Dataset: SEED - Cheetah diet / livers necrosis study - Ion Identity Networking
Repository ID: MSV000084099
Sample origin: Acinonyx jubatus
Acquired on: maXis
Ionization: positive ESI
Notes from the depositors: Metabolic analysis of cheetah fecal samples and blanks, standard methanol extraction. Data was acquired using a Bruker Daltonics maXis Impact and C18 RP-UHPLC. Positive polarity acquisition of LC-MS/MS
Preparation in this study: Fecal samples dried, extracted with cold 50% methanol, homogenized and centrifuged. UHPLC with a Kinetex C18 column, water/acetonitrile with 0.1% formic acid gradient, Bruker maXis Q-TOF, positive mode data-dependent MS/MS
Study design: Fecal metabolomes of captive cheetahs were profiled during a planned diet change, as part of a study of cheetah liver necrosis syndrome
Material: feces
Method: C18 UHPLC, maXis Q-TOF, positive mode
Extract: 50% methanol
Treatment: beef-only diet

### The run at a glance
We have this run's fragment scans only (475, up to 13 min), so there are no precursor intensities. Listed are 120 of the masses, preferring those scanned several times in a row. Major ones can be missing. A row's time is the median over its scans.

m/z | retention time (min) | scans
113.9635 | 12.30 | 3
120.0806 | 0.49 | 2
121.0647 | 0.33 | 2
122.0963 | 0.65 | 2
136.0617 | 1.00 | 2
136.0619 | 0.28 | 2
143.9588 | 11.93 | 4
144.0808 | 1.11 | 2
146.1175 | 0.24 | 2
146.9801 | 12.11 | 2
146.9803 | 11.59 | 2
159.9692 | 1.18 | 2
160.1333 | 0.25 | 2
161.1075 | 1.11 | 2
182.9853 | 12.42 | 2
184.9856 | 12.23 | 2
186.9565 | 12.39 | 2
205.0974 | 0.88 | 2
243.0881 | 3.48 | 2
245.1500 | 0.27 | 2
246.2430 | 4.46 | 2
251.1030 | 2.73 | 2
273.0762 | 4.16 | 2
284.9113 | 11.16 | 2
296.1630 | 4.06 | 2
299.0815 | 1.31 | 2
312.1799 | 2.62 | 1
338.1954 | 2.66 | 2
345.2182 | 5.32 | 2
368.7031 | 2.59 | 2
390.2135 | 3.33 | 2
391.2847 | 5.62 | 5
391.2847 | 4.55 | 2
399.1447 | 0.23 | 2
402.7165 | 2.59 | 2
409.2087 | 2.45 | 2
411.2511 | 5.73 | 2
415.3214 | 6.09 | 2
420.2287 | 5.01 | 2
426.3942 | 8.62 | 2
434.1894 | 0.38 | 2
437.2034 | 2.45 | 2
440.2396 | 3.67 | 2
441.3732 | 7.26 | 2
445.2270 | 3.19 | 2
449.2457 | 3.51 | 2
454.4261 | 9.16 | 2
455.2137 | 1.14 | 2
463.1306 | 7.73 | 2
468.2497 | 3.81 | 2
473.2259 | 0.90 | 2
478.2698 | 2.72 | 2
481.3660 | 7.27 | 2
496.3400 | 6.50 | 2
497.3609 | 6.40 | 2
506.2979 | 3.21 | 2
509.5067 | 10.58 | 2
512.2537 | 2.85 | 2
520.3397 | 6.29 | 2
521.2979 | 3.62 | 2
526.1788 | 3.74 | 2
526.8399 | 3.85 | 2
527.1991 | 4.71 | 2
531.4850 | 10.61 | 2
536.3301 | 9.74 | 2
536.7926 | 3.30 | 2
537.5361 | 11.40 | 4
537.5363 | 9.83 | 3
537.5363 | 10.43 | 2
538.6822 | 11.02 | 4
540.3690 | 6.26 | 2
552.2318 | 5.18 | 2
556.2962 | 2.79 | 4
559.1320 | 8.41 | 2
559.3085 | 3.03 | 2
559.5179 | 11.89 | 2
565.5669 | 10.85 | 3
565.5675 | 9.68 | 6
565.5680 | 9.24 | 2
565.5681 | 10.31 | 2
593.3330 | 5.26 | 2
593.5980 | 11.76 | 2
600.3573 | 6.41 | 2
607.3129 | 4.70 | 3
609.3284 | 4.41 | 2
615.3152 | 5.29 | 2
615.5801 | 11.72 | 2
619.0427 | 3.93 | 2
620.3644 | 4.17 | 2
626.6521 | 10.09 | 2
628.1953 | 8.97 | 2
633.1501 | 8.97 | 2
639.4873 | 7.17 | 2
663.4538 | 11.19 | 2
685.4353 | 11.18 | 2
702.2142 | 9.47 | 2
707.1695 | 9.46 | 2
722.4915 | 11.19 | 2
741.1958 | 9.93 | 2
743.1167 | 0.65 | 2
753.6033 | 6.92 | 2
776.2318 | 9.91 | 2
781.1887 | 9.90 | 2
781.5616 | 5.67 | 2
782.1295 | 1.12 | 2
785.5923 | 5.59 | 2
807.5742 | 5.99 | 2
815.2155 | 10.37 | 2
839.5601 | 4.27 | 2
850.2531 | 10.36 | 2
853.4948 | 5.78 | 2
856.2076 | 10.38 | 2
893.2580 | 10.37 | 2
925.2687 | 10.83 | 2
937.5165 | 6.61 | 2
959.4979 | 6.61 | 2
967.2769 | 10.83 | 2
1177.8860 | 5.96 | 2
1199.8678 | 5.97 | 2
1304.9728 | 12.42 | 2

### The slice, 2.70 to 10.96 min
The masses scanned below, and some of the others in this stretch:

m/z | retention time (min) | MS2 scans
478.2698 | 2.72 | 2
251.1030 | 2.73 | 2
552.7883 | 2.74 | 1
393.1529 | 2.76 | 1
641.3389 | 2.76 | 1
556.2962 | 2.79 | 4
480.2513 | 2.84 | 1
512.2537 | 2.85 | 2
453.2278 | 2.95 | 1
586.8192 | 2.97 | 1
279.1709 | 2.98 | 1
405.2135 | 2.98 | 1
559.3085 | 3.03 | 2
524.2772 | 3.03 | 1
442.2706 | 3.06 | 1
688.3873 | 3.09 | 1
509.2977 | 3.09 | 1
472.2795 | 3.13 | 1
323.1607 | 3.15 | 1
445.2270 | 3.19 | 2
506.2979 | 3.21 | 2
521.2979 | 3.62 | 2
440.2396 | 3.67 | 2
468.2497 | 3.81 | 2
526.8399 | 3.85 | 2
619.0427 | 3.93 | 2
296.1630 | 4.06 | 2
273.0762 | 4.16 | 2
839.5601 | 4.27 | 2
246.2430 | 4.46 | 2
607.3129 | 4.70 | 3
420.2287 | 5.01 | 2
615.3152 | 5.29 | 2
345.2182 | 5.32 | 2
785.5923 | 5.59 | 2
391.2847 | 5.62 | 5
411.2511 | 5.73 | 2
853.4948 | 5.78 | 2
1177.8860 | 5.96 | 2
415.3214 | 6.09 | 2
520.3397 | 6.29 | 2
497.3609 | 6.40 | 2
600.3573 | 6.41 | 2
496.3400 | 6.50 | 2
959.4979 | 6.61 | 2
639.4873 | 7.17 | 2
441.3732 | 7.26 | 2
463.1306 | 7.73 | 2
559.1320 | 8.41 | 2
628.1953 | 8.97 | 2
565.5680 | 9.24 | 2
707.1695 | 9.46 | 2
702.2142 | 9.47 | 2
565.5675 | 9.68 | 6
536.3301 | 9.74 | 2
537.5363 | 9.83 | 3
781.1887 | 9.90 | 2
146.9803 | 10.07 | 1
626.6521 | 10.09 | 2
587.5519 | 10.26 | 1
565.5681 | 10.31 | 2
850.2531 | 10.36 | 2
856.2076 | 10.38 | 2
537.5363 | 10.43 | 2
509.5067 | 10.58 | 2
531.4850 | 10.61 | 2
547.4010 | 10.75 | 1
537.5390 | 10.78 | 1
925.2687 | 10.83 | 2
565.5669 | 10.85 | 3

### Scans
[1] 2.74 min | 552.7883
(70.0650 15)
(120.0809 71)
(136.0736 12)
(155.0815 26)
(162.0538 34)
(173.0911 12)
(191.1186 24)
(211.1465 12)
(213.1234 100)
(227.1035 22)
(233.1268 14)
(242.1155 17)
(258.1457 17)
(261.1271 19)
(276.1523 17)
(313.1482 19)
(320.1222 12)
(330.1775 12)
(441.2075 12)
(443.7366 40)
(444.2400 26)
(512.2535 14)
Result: Low-mass fragments fit 155.0815 C7H11N2O2+, 120.0809 C8H10N+, 70.0650 C4H8N+.

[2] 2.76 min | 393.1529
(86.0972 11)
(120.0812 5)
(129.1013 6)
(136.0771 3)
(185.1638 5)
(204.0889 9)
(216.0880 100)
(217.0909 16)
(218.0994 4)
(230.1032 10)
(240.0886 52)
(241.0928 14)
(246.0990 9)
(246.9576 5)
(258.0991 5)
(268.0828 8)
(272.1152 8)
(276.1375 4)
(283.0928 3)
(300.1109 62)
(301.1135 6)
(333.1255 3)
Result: [M+H]+ of C16H20N6O6; best candidate, uncertain: COC(=O)NC(C(=O)OC)C(O)Cc1c(C)nc2n(C)c3nc[nH]c3c(=O)n12.
Peak formulas, by exact mass:
- 86.0972: C5H12N+
- 120.0812: C8H10N+
- 216.0880: C10H10N5O+
- 240.0886: C12H10N5O+
- 246.0990: C11H12N5O2+
- 258.0991: C12H12N5O2+
- 268.0828: C13H10N5O2+
Ranked candidates for C16H20N6O6 [M+H]+:
- COC(=O)NC(C(=O)OC)C(O)Cc1c(C)nc2n(C)c3nc[nH]c3c(=O)n12: 0.64
- COC(=O)NC(CC(O)c1c(C)nc2n(C)c3nc[nH]c3c(=O)n12)C(=O)OC (in silico): 0.03
- not listed: 0.33

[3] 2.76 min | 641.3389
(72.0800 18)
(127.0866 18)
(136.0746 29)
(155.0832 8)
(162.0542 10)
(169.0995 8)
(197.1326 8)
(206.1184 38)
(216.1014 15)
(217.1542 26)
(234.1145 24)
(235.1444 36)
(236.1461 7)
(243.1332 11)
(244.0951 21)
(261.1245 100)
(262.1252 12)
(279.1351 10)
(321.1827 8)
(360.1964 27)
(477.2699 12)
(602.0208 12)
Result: Low-mass fragments fit 127.0866 C6H11N2O+.

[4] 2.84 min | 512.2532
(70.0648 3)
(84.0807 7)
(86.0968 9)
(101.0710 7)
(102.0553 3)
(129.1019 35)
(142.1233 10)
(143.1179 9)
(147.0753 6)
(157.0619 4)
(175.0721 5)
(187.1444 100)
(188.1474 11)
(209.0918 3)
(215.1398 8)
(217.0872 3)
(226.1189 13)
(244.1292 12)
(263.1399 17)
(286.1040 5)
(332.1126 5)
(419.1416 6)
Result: Low-mass fragments fit 143.1179 C7H15N2O+, 142.1233 C8H16NO+, 101.0710 C4H9N2O+, 86.0968 C5H12N+, 84.0807 C5H10N+.

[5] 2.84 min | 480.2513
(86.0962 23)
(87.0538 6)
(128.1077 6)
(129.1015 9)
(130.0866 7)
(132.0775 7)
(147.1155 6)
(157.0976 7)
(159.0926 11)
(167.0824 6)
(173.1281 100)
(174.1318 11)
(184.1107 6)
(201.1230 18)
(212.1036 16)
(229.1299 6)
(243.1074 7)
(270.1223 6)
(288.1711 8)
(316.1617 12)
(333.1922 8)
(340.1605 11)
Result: Low-mass fragments fit 157.0976 C7H13N2O2+, 130.0866 C6H12NO2+, 128.1077 C7H14NO+, 86.0962 C5H12N+.

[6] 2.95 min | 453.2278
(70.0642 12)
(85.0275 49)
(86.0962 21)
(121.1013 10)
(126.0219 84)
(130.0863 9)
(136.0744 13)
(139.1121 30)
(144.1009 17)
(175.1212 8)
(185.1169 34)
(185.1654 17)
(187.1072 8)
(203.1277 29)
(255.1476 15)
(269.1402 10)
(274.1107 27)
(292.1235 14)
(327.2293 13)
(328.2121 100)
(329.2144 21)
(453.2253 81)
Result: C19H37N2O8S+; most likely C19H36N2O8S as [M+H]+. No structure assigned.
Peak formulas, by exact mass:
- 70.0642: C4H8N+
- 85.0275: C4H5O2+
- 86.0962: C5H12N+
- 121.1013: C9H13+
- 126.0219: C2H8NO3S+
- 130.0863: C6H12NO2+
- 139.1121: C9H15O+
- 144.1009: C7H14NO2+
- 185.1169: C10H17O3+
- 185.1654: C10H21N2O+
- 187.1072: C8H15N2O3+
- 203.1277: C10H19O4+
- 274.1107: C12H20NO4S+
- 328.2121: C17H30NO5+
- 453.2253: C19H37N2O8S+ (precursor)
Ranked candidates for C19H36N2O8S [M+H]+:
- C[N+](C)(C)CC(CC(=O)[O-])OC(=O)CCCCCCCCC(=O)NCCS(=O)(=O)O (in silico): 0.21
- not listed: 0.79

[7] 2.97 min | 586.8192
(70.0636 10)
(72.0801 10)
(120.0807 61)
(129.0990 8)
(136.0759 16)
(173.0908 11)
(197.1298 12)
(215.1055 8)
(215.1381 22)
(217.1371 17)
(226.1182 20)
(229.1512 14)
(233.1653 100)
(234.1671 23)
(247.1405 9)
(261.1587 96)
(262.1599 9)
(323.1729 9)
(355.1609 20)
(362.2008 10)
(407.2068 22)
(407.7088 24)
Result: Low-mass fragments fit 136.0759 C8H10NO+, 120.0807 C8H10N+, 72.0801 C4H10N+.

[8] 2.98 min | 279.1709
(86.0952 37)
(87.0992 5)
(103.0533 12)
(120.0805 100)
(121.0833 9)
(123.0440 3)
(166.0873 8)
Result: Tentatively 2-[[(2S)-2-amino-3-phenylpropanoyl]amino]hexanoic acid, CCCCC(NC(=O)C(N)Cc1ccccc1)C(=O)O or a related isomer (C15H22N2O3, [M+H]+). Class: Carboxylic acids and derivatives. A better scan would help confirm this.
Peak formulas, by exact mass:
- 103.0533: C8H7+
- 120.0805: C8H10N+

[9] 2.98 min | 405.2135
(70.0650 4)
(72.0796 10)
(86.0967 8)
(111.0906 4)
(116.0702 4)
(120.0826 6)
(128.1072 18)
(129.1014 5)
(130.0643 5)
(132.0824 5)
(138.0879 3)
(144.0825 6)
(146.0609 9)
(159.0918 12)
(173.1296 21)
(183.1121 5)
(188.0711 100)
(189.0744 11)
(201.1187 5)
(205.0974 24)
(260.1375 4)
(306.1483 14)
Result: [M+H]+ of C20H28N4O5; probably CC(C)C(N)C(=O)NC(C(=O)NC(Cc1c[nH]c2ccccc12)C(=O)O)C(C)O or a near isomer.
Peak formulas, by exact mass:
- 86.0967: C5H12N+
- 128.1072: C7H14NO+
- 129.1014: C6H13N2O+
- 130.0643: C9H8N+
- 146.0609: C9H8NO+
- 159.0918: C10H11N2+
- 183.1121: C9H15N2O2+
- 188.0711: C11H10NO2+
- 205.0974: C11H13N2O2+
- 306.1483: C18H18N4O+•

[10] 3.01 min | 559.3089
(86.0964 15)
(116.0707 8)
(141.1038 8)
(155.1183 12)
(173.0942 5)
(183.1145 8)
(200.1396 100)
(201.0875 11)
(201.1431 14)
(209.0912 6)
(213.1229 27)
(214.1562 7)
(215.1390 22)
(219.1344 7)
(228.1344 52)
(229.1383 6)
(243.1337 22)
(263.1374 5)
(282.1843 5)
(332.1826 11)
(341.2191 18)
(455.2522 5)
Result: C24H43N6O9+; most likely C24H42N6O9 as [M+H]+. No structure assigned.
Peak formulas, by exact mass:
- 86.0964: C5H12N+
- 116.0707: C5H10NO2+
- 155.1183: C8H15N2O+
- 200.1396: C9H18N3O2+
- 209.0912: C10H13N2O3+
- 213.1229: C10H17N2O3+
- 215.1390: C10H19N2O3+
- 228.1344: C10H18N3O3+
- 243.1337: C11H19N2O4+
- 282.1843: C19H24NO+
- 341.2191: C16H29N4O4+

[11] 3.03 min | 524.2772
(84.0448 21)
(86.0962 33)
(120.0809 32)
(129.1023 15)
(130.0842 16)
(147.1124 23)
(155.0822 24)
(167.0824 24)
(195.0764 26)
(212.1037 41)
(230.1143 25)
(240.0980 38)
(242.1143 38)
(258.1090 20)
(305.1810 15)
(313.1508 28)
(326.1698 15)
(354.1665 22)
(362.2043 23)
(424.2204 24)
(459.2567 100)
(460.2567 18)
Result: Low-mass fragments fit 147.1124 C6H15N2O2+, 129.1023 C6H13N2O+, 120.0809 C8H10N+, 86.0962 C5H12N+, 84.0448 C4H6NO+.

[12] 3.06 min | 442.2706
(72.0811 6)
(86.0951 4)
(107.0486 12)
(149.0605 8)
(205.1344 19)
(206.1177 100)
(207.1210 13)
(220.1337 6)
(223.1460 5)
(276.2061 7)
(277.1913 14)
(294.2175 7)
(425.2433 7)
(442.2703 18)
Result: C25H36N3O4+; most likely C25H35N3O4 as [M+H]+. No structure assigned. Class: Phenols.
Peak formulas, by exact mass:
- 72.0811: C4H10N+
- 107.0486: C7H7O+
- 149.0605: C9H9O2+
- 205.1344: C12H17N2O+
- 206.1177: C12H16NO2+
- 220.1337: C13H18NO2+
- 276.2061: C16H26N3O+
- 277.1913: C16H25N2O2+
- 294.2175: C16H28N3O2+
- 425.2433: C25H33N2O4+ (loss of NH3)
- 442.2703: C25H36N3O4+ (precursor)
Ranked candidates for C25H35N3O4 [M+H]+:
- NCCCCN(CCCNC(=O)CCc1ccc(O)cc1)C(=O)CCc1ccc(O)cc1 (in silico): 0.11
- O=C(CCc1ccc(O)cc1)NCCCCNCCCNC(=O)CCc1ccc(O)cc1 (in silico): 0.05
- not listed: 0.84

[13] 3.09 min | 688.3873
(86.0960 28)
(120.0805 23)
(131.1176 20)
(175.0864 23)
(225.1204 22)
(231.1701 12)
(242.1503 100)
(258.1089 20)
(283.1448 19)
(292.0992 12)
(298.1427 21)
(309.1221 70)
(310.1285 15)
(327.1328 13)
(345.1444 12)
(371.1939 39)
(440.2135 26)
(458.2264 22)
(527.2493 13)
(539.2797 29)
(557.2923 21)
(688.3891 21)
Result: Ion formula probably C30H54N7O11+.
Peak formulas, by exact mass:
- 86.0960: C5H12N+
- 120.0805: C8H10N+
- 131.1176: C6H15N2O+
- 175.0864: C10H11N2O+
- 231.1701: C11H23N2O3+
- 242.1503: C11H20N3O3+
- 283.1448: C17H19N2O2+
- 298.1427: C18H20NO3+
- 539.2797: C21H41N5O11+•
- 557.2923: C24H41N6O9+
- 688.3891: C30H54N7O11+ (precursor)

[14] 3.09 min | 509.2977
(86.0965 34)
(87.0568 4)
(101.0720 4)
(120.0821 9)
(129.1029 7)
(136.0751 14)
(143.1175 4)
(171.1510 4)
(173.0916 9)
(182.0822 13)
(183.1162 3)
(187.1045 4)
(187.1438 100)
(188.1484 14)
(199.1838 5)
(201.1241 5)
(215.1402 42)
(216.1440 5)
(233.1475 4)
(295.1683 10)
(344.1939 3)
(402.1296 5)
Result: C25H41N4O7+; most likely C25H40N4O7 as [M+H]+. No structure assigned. A better scan would help confirm this.
Peak formulas, by exact mass:
- 86.0965: C5H12N+
- 129.1029: C6H13N2O+
- 136.0751: C8H10NO+
- 173.0916: C7H13N2O3+
- 187.1438: C9H19N2O2+
- 201.1241: C9H17N2O3+

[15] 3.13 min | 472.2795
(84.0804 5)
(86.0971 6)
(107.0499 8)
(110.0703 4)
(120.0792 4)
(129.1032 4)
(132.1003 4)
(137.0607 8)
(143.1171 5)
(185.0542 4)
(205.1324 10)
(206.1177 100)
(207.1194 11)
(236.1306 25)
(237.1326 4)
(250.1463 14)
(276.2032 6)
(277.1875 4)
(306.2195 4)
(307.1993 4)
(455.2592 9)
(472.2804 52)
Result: C26H38N3O5+; most likely C26H37N3O5 as [M+H]+. No structure assigned.
Peak formulas, by exact mass:
- 84.0804: C5H10N+
- 86.0971: C5H12N+
- 107.0499: C7H7O+
- 110.0703: C5H8N3+
- 137.0607: C8H9O2+
- 143.1171: C7H15N2O+
- 206.1177: C12H16NO2+
- 236.1306: C16H16N2+•
- 250.1463: C17H18N2+•
- 472.2804: C26H38N3O5+ (precursor)
Ranked candidates for C26H37N3O5 [M+H]+:
- COc1cc(CCC(=O)NCCCCNCCCNC(=O)CCc2ccc(O)cc2)ccc1O (in silico): 0.17
- COc1cc(CCC(=O)NCCCCNCCCNC(=O)CCc2cccc(O)c2)ccc1O (in silico): 0.03
- not listed: 0.80

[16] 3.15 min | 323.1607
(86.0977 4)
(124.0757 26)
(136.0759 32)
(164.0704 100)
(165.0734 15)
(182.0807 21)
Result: Ion formula probably C16H23N2O5+.
Peak formulas, by exact mass:
- 124.0757: C7H10NO+
- 136.0759: C8H10NO+
- 164.0704: C9H10NO2+
- 182.0807: C9H12NO3+

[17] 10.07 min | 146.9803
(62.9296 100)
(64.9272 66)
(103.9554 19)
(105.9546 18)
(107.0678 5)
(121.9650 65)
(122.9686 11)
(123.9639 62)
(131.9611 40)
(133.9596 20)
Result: Reads as inorganic or metal-containing ion.

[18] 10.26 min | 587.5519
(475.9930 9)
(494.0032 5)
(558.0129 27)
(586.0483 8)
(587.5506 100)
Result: Ion formula probably C36H72N2NaO2+. Another ion of the same compound would help confirm this.

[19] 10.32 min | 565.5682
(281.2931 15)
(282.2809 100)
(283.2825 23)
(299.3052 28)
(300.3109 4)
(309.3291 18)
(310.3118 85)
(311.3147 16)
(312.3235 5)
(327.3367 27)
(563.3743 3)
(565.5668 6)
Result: Ion formula probably C36H73N2O2+. The call may need more than this one scan.

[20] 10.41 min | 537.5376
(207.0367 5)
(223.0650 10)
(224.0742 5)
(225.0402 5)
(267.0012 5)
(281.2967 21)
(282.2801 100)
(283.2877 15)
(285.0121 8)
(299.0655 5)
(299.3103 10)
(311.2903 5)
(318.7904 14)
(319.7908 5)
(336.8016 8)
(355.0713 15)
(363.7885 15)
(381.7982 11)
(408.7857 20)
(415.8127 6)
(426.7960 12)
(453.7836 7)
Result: Tentatively N-[2-(hexadecanoylamino)ethyl]hexadecanamide, CCCCCCCCCCCCCCCC(=O)NCCNC(=O)CCCCCCCCCCCCCCC or a related isomer (C34H68N2O2, [M+H]+).

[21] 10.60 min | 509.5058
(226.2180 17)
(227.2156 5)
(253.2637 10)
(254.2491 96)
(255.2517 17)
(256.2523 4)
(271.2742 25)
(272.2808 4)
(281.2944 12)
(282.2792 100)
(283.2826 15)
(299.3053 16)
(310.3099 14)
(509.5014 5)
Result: [M+H]+ of C32H64N2O2; probably N-[2-(tetradecanoylamino)ethyl]hexadecanamide, CCCCCCCCCCCCCCCC(=O)NCCNC(=O)CCCCCCCCCCCCC or a near isomer. A better scan would help confirm this.
Peak formulas, by exact mass:
- 253.2637: C16H33N2+
- 271.2742: C16H35N2O+
- 281.2944: C18H37N2+
- 282.2792: C18H36NO+
- 299.3053: C18H39N2O+
- 310.3099: C20H40NO+
- 509.5014: C32H65N2O2+ (precursor)

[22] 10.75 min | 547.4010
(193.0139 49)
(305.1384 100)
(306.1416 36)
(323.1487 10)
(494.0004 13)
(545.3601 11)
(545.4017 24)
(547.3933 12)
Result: C33H55O6+; most likely C33H54O6 as [M+H]+. No structure assigned.
Peak formulas, by exact mass:
- 193.0139: C9H5O5+
- 305.1384: C17H21O5+
- 323.1487: C17H23O6+
- 547.3933: C33H55O6+ (precursor)
Ranked candidates for C33H54O6 [M+H]+:
- Tris(2-ethylhexyl)trimellitate, CCCCC(CC)COC(=O)c1ccc(C(=O)OCC(CC)CCCC)c(C(=O)OCC(CC)CCCC)c1: 0.27
- trioctyl benzene-1,2,4-tricarboxylate, CCCCCCCCOC(=O)c1ccc(C(=O)OCCCCCCCC)c(C(=O)OCCCCCCCC)c1: 0.19
- tris(6-methylheptyl) benzene-1,2,4-tricarboxylate, CC(C)CCCCCOC(=O)c1ccc(C(=O)OCCCCCC(C)C)c(C(=O)OCCCCCC(C)C)c1: 0.05
- trioctan-2-yl benzene-1,2,4-tricarboxylate, CCCCCCC(C)OC(=O)c1ccc(C(=O)OC(C)CCCCCC)c(C(=O)OC(C)CCCCCC)c1: 0.04
- not listed: 0.45

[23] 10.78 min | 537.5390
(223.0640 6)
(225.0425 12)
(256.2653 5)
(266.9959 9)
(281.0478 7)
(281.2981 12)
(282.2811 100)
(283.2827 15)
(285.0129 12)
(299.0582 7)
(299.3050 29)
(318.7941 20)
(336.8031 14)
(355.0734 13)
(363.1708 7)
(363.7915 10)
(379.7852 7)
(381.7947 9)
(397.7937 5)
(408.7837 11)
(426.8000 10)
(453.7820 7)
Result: The ion is C34H69N2O2+. Some main peaks are unassigned, so the spectrum may be mixed.

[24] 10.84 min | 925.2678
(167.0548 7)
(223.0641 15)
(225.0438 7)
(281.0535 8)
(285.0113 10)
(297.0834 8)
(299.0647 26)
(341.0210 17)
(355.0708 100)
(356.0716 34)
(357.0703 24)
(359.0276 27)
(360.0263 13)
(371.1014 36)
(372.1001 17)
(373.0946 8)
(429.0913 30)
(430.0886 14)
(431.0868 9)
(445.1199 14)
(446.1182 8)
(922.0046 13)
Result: Reads as siloxane background ion.

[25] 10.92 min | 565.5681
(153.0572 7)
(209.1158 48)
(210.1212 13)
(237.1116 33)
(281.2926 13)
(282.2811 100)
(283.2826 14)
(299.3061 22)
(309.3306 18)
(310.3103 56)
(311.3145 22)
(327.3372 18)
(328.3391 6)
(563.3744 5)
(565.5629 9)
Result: The ion is C36H73N2O2+. A better scan would help confirm this.

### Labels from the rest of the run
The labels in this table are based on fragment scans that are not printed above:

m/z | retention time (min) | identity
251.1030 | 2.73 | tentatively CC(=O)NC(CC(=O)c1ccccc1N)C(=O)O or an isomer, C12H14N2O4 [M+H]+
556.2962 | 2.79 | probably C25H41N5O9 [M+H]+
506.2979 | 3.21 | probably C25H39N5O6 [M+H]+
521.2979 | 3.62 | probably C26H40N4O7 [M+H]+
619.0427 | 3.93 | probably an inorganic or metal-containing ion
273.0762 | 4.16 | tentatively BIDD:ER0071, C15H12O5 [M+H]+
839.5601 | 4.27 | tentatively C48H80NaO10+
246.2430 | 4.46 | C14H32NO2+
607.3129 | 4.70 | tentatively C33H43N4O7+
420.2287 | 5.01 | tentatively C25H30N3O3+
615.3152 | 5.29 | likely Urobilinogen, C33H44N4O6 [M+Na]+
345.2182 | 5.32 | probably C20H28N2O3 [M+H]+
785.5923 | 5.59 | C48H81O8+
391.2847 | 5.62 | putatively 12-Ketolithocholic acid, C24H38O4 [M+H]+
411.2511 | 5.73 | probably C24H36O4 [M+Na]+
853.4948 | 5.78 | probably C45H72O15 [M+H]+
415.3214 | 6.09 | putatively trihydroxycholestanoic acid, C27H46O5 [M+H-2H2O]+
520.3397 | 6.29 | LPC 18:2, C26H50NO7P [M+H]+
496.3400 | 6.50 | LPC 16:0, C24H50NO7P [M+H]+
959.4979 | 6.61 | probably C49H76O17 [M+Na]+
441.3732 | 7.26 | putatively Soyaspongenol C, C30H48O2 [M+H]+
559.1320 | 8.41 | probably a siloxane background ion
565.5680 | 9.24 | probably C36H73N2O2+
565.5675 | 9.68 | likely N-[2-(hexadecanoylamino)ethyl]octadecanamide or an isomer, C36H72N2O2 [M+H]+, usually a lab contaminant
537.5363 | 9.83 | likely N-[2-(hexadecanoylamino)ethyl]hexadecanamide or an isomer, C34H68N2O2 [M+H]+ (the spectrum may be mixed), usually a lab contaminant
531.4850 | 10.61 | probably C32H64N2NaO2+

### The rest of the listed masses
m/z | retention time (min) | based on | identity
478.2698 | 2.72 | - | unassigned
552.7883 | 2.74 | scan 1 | unassigned
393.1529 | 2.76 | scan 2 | tentatively COC(=O)NC(C(=O)OC)C(O)Cc1c(C)nc2n(C)c3nc[nH]c3c(=O)n12, C16H20N6O6 [M+H]+
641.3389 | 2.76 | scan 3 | unassigned
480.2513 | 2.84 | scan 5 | unassigned
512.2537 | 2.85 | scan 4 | unassigned
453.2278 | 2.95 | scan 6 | probably C19H36N2O8S [M+H]+
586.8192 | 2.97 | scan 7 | unassigned
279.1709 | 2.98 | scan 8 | tentatively 2-[[(2S)-2-amino-3-phenylpropanoyl]amino]hexanoic acid or an isomer, C15H22N2O3 [M+H]+
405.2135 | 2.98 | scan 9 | likely CC(C)C(N)C(=O)NC(C(=O)NC(Cc1c[nH]c2ccccc12)C(=O)O)C(C)O or an isomer, C20H28N4O5 [M+H]+
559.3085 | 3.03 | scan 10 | probably C24H42N6O9 [M+H]+
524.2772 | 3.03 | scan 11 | unassigned
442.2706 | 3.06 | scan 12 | probably C25H35N3O4 [M+H]+
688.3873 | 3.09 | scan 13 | tentatively C30H54N7O11+
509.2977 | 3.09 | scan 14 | probably C25H40N4O7 [M+H]+
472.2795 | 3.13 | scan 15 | probably C26H37N3O5 [M+H]+
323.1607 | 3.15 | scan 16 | tentatively C16H23N2O5+
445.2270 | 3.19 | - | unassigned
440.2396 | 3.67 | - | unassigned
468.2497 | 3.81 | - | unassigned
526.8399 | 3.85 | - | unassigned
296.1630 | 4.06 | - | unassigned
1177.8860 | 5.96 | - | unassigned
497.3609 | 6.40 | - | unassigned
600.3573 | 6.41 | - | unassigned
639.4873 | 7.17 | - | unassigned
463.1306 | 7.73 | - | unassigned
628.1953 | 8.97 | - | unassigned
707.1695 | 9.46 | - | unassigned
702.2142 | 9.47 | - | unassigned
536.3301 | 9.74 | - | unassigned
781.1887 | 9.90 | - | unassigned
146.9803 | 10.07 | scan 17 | probably an inorganic or metal-containing ion
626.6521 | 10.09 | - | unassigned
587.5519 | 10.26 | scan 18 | tentatively C36H72N2NaO2+
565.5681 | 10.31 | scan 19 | tentatively C36H73N2O2+
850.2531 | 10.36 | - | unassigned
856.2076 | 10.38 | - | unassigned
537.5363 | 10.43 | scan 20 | tentatively N-[2-(hexadecanoylamino)ethyl]hexadecanamide or an isomer, C34H68N2O2 [M+H]+, usually a lab contaminant
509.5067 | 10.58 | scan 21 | likely N-[2-(tetradecanoylamino)ethyl]hexadecanamide or an isomer, C32H64N2O2 [M+H]+, usually a lab contaminant
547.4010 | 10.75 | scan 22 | probably C33H54O6 [M+H]+
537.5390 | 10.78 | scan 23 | probably C34H69N2O2+ (the spectrum may be mixed)
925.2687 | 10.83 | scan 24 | probably a siloxane background ion
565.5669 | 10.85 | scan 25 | probably C36H73N2O2+